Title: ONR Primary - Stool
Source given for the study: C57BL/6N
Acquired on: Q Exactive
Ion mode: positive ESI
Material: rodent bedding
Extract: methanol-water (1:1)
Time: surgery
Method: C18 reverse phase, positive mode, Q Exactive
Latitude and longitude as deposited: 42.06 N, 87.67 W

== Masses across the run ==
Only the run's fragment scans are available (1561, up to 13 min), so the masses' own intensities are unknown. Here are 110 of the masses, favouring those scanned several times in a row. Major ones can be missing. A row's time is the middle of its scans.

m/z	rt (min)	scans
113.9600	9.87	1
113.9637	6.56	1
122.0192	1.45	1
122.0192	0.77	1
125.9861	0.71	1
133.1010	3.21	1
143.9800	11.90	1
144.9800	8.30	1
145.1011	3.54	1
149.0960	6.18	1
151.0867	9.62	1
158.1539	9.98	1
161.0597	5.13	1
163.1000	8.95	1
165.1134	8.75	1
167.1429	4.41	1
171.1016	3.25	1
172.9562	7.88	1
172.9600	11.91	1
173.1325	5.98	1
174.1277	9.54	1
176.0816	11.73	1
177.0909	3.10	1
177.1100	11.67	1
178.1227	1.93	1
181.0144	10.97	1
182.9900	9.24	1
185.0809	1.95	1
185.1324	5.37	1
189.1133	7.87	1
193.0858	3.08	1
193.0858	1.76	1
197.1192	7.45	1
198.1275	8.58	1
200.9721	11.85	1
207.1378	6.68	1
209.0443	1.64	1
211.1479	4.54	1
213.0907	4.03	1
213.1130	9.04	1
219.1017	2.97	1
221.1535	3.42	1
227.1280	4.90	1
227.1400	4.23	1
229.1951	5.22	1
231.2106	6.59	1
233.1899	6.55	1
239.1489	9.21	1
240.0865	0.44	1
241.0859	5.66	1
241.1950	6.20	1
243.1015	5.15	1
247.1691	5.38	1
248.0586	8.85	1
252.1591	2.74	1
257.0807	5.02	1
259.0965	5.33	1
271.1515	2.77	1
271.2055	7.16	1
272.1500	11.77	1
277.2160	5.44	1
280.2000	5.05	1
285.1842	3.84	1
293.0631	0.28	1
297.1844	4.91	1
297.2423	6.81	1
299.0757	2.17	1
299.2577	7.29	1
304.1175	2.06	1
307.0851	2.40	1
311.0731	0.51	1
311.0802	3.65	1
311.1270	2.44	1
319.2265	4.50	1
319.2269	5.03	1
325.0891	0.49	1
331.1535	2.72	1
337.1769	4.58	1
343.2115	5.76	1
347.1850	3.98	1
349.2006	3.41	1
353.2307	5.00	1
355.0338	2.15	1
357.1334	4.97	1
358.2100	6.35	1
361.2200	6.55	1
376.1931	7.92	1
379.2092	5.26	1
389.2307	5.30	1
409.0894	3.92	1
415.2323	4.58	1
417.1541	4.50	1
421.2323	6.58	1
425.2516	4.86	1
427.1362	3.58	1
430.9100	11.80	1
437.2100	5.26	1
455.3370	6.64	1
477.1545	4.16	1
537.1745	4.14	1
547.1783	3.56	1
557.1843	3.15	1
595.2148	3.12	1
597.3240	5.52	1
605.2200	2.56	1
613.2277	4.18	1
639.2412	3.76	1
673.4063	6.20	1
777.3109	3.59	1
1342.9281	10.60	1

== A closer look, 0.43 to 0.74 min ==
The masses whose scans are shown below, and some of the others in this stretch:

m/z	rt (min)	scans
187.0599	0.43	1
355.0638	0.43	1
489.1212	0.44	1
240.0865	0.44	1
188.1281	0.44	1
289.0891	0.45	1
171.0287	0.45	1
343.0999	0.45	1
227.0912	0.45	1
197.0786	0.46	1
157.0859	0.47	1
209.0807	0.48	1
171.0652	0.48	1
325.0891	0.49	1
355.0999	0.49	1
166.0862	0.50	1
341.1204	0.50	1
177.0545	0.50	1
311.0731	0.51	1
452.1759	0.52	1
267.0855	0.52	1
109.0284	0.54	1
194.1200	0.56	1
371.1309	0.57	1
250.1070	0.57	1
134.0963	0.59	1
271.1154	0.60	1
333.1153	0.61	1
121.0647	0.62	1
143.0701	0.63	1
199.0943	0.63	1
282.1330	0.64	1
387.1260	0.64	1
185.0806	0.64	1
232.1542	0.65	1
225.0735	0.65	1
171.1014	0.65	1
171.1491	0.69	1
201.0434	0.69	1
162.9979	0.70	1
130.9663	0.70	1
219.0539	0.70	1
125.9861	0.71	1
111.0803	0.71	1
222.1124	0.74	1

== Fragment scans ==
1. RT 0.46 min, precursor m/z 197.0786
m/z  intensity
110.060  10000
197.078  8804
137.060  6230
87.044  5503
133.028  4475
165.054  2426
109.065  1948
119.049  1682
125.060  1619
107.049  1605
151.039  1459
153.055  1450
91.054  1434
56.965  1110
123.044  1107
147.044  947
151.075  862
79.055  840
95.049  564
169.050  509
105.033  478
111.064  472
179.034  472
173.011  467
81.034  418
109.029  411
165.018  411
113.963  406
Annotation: Best ion formula, uncertain: C8H14NaO4+. The call may need more than this one scan.
Annotated peaks: m/z 197.078 C8H14NaO4+ (precursor); m/z 137.060 C8H9O2+; m/z 125.060 C7H9O2+; m/z 123.044 C7H7O2+; m/z 119.049 C8H7O+; m/z 109.065 C7H9O+; m/z 109.029 C6H5O2+; m/z 107.049 C7H7O+; m/z 105.033 C7H5O+; m/z 95.049 C6H7O+; m/z 91.054 C7H7+; m/z 87.044 C4H7O2+; m/z 81.034 C5H5O+; m/z 79.055 C6H7+

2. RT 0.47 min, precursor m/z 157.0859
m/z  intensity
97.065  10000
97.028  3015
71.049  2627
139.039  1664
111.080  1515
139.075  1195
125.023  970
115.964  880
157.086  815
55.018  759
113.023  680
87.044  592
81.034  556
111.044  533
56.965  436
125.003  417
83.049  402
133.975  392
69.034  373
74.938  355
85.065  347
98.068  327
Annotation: The ion is C8H13O3+. A better scan would help confirm this.
Annotated peaks: m/z 157.086 C8H13O3+ (precursor); m/z 139.075 C8H11O2+ (loss of H2O); m/z 113.023 C5H5O3+ (loss of C3H8); m/z 111.080 C7H11O+ (loss of CH2O2); m/z 111.044 C6H7O2+ (loss of C2H6O); m/z 97.065 C6H9O+ (loss of C2H4O2); m/z 97.028 C5H5O2+ (loss of C3H8O); m/z 87.044 C4H7O2+ (loss of C4H6O); m/z 83.049 C5H7O+ (loss of C3H6O2); m/z 81.034 C5H5O+ (loss of C3H8O2); m/z 71.049 C4H7O+ (loss of C4H6O2); m/z 55.018 C3H3O+

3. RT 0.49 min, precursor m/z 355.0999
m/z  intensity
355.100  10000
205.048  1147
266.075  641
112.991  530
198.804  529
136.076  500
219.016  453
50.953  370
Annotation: Best ion formula, uncertain: C14H20NaO9+.

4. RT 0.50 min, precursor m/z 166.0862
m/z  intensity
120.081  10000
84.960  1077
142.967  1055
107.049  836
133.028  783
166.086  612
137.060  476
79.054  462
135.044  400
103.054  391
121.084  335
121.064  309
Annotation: The ion is C9H12NO2+.
Annotated peaks: m/z 166.086 C9H12NO2+ (precursor); m/z 137.060 C8H9O2+ (loss of CH3N); m/z 120.081 C8H10N+ (loss of CH2O2); m/z 107.049 C7H7O+ (loss of C2H5NO); m/z 79.054 C6H7+ (loss of C3H5NO2)

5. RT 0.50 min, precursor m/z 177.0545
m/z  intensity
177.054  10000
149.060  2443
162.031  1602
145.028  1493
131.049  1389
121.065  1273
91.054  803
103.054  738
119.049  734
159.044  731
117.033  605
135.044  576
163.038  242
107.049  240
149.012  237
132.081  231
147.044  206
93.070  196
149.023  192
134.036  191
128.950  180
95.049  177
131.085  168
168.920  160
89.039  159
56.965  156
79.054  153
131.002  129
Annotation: The ion is C10H9O3+. May be an in-source fragment.
Annotated peaks: m/z 177.054 C10H9O3+ (precursor); m/z 162.031 C9H6O3+•; m/z 159.044 C10H7O2+ (loss of H2O); m/z 149.060 C9H9O2+ (loss of CO); m/z 149.023 C8H5O3+ (loss of C2H4); m/z 147.044 C9H7O2+ (loss of CH2O); m/z 145.028 C9H5O2+ (loss of CH4O); m/z 135.044 C8H7O2+ (loss of C2H2O); m/z 131.049 C9H7O+ (loss of CH2O2); m/z 121.065 C8H9O+ (loss of C2O2); m/z 119.049 C8H7O+ (loss of C2H2O2); m/z 117.033 C8H5O+ (loss of C2H4O2); m/z 107.049 C7H7O+ (loss of C3H2O2); m/z 103.054 C8H7+ (loss of C2H2O3); m/z 95.049 C6H7O+ (loss of C4H2O2); m/z 93.070 C7H9+ (loss of C3O3); m/z 91.054 C7H7+ (loss of C3H2O3); m/z 89.039 C7H5+ (loss of C3H4O3); m/z 79.054 C6H7+ (loss of C4H2O3)

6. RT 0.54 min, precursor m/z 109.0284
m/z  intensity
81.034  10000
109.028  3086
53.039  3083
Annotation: The ion is C6H5O2+.
Annotated peaks: m/z 109.028 C6H5O2+ (precursor); m/z 81.034 C5H5O+ (loss of CO); m/z 53.039 C4H5+ (loss of C2O2)

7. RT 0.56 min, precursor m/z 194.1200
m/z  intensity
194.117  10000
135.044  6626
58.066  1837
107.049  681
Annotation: Likely formula C11H15NO2 ([M+H]+, ion C11H16NO2+).
Annotated peaks: m/z 194.117 C11H16NO2+ (precursor); m/z 135.044 C8H7O2+ (loss of C3H9N); m/z 107.049 C7H7O+ (loss of C4H9NO); m/z 58.066 C3H8N+
Ranked candidates for C11H15NO2 [M+H]+: Butyl 4-aminobenzoate, CCCCOC(=O)c1ccc(N)cc1: 0.20; pentyl pyridine-4-carboxylate, CCCCCOC(=O)c1ccncc1: 0.04; something else: 0.76

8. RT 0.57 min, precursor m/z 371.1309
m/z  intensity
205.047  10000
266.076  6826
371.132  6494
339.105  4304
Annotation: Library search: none. Ranked ion formulas (unconfirmed): C15H24NaO9+ 0.57. The first would be C15H24O9 as [M+Na]+. Assuming C15H24NaO9+: assigned product ions: 339.105 C14H20NaO8+, 205.047 C9H10NaO4+. Losses from the precursor: CH4O to 339.105.

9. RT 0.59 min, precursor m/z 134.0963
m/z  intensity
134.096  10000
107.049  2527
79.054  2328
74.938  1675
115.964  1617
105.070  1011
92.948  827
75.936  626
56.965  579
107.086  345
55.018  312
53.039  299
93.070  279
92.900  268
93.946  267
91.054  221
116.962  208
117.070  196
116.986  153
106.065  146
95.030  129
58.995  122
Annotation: The ion is C9H12N+.

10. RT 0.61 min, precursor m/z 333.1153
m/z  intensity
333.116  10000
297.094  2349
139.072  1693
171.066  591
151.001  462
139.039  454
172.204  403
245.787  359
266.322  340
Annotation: Best ion formula, uncertain: C12H22NaO9+.
Annotated peaks: m/z 333.116 C12H22NaO9+ (precursor); m/z 171.066 C8H11O4+; m/z 139.072 C6H12NaO2+; m/z 139.039 C7H7O3+

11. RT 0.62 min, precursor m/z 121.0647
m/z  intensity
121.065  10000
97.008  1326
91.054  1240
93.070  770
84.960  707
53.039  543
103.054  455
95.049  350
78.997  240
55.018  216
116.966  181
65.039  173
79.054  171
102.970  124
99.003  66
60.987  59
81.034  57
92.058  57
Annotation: The ion is C8H9O+.
Annotated peaks: m/z 121.065 C8H9O+ (precursor); m/z 103.054 C8H7+ (loss of H2O); m/z 95.049 C6H7O+ (loss of C2H2); m/z 93.070 C7H9+ (loss of CO); m/z 91.054 C7H7+ (loss of CH2O); m/z 81.034 C5H5O+ (loss of C3H4); m/z 79.054 C6H7+ (loss of C2H2O); m/z 65.039 C5H5+ (loss of C3H4O); m/z 55.018 C3H3O+ (loss of C5H6); m/z 53.039 C4H5+ (loss of C4H4O)

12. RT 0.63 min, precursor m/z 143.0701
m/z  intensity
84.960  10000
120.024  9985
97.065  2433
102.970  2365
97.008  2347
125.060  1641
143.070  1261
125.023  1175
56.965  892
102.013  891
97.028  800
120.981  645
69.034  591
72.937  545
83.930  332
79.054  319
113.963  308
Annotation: The ion is C7H11O3+. A better scan would help confirm this. Some main peaks are unassigned, so the spectrum may be mixed.

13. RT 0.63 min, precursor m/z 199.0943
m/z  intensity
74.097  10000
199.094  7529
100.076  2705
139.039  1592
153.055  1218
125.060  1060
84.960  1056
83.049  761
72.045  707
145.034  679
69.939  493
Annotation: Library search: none. Formula: undetermined. By mass alone: 153.055 C8H9O3+, 139.039 C7H7O3+, 125.060 C7H9O2+.

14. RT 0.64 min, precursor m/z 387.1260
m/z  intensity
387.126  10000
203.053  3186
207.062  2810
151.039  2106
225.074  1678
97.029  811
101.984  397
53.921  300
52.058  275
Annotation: [M+Na]+ of C15H24O10; a weak lead is Harpagide, CC1(O)CC(O)C2(O)C=COC(OC3OC(CO)C(O)C(O)C3O)C12 or something close to it.
Annotated peaks: m/z 387.126 C15H24NaO10+ (precursor); m/z 225.074 C9H14NaO5+; m/z 207.062 C9H12NaO4+; m/z 203.053 C6H12NaO6+; m/z 151.039 C8H7O3+; m/z 97.029 C5H5O2+
Ranked candidates for C15H24O10 [M+Na]+: Harpagide, CC1(O)CC(O)C2(O)C=COC(OC3OC(CO)C(O)C(O)C3O)C12: 0.27; something else: 0.73

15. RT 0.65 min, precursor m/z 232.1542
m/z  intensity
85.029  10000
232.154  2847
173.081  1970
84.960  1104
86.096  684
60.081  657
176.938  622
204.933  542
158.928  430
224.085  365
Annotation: Fragments are those of a acylcarnitine. Mass fits CAR 4:0, C11H21NO4, as [M+H]+.
Annotated peaks: m/z 232.154 C11H22NO4+ (precursor); m/z 173.081 C8H13O4+ (loss of C3H9N); m/z 86.096 C5H12N+; m/z 85.029 C4H5O2+; m/z 60.081 C3H10N+

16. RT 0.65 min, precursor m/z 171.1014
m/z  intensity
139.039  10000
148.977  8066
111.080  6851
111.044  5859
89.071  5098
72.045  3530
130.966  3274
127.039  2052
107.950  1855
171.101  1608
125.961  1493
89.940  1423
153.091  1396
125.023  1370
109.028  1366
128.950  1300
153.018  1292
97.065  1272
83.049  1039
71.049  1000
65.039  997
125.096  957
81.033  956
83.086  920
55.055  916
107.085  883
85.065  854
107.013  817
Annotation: Best ion formula, uncertain: C9H15O3+. Some main peaks are unassigned, so the spectrum may be mixed.

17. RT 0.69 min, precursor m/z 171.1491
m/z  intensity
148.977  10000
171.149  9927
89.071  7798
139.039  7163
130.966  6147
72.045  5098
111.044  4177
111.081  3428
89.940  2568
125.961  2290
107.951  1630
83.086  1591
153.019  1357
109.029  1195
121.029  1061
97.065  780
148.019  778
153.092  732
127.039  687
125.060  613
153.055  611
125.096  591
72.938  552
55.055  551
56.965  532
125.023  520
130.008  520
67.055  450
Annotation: The ion is C9H19N2O+. Some main peaks are unassigned, so the spectrum may be mixed.

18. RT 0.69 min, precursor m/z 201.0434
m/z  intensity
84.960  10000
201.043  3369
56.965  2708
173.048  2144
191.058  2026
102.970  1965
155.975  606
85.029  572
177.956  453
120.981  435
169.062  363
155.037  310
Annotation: Reads as inorganic or metal-containing ion.

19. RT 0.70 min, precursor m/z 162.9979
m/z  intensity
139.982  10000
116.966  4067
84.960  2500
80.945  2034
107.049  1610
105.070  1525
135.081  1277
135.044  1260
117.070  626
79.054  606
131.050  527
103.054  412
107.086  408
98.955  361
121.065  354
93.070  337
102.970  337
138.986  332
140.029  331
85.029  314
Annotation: Reads as inorganic or metal-containing ion.

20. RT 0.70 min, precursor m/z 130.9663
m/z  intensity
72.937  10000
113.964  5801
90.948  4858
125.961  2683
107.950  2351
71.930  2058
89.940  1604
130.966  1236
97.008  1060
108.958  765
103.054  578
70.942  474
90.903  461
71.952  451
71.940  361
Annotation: Reads as inorganic or metal-containing ion.

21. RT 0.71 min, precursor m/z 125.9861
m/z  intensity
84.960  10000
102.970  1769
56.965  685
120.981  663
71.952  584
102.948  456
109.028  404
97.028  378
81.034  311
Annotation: Probably not a sample metabolite as such: calcium adduct ion, CaC3H4NO2+.

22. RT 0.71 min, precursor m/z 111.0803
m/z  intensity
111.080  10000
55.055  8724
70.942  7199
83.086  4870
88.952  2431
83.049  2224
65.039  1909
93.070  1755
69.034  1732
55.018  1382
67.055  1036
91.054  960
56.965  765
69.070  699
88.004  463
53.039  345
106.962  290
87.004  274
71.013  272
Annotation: The ion is C7H11O+.
Annotated peaks: m/z 111.080 C7H11O+ (precursor); m/z 93.070 C7H9+ (loss of H2O); m/z 83.086 C6H11+ (loss of CO); m/z 83.049 C5H7O+ (loss of C2H4); m/z 69.070 C5H9+ (loss of C2H2O); m/z 69.034 C4H5O+ (loss of C3H6); m/z 67.055 C5H7+ (loss of C2H4O); m/z 65.039 C5H5+ (loss of C2H6O); m/z 55.055 C4H7+ (loss of C3H4O); m/z 55.018 C3H3O+ (loss of C4H8)

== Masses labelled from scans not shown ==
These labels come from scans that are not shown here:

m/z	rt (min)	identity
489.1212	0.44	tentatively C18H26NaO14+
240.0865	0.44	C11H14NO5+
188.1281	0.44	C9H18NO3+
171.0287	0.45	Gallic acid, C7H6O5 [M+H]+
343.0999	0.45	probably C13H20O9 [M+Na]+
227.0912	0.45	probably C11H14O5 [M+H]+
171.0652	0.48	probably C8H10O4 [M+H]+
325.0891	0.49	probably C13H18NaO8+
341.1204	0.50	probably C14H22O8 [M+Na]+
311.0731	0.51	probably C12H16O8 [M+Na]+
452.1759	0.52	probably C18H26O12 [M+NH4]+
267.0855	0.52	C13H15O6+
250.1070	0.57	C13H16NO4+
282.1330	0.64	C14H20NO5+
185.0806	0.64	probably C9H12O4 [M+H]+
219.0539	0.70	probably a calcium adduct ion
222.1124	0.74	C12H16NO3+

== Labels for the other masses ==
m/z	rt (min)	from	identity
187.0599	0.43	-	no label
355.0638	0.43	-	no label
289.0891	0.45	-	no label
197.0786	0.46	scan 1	tentatively C8H14NaO4+
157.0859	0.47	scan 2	probably C8H13O3+
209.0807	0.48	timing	probably [M+H-H2O]+ of the molecule that gives 227.0912 (C11H14O5)
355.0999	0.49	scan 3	tentatively C14H20NaO9+
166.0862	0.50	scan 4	C9H12NO2+
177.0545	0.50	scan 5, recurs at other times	C10H9O3+ (perhaps background, or a peak's tail)
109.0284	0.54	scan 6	C6H5O2+
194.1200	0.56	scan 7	probably C11H15NO2 [M+H]+
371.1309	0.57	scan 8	no label
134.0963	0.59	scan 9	probably C9H12N+
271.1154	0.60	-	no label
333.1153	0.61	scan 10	tentatively C12H22NaO9+
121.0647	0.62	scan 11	C8H9O+
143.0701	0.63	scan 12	probably C7H11O3+ (the spectrum may be mixed)
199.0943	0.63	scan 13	no label
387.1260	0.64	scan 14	tentatively Harpagide or an isomer, C15H24O10 [M+Na]+
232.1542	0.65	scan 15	CAR 4:0, C11H21NO4 [M+H]+
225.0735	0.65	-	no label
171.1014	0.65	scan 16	tentatively C9H15O3+ (the spectrum may be mixed)
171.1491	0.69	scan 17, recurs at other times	probably C9H19N2O+ (the spectrum may be mixed) (perhaps background, or a peak's tail)
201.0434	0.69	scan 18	probably an inorganic or metal-containing ion
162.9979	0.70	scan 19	probably an inorganic or metal-containing ion
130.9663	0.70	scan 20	probably an inorganic or metal-containing ion
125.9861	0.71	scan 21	probably a calcium adduct ion
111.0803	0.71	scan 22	C7H11O+

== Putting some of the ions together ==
- At 0.45 min, 2 masses probably come from one molecule, C11H14O5: 227.0912 [M+H]+ and 209.0807 [M+H-H2O]+.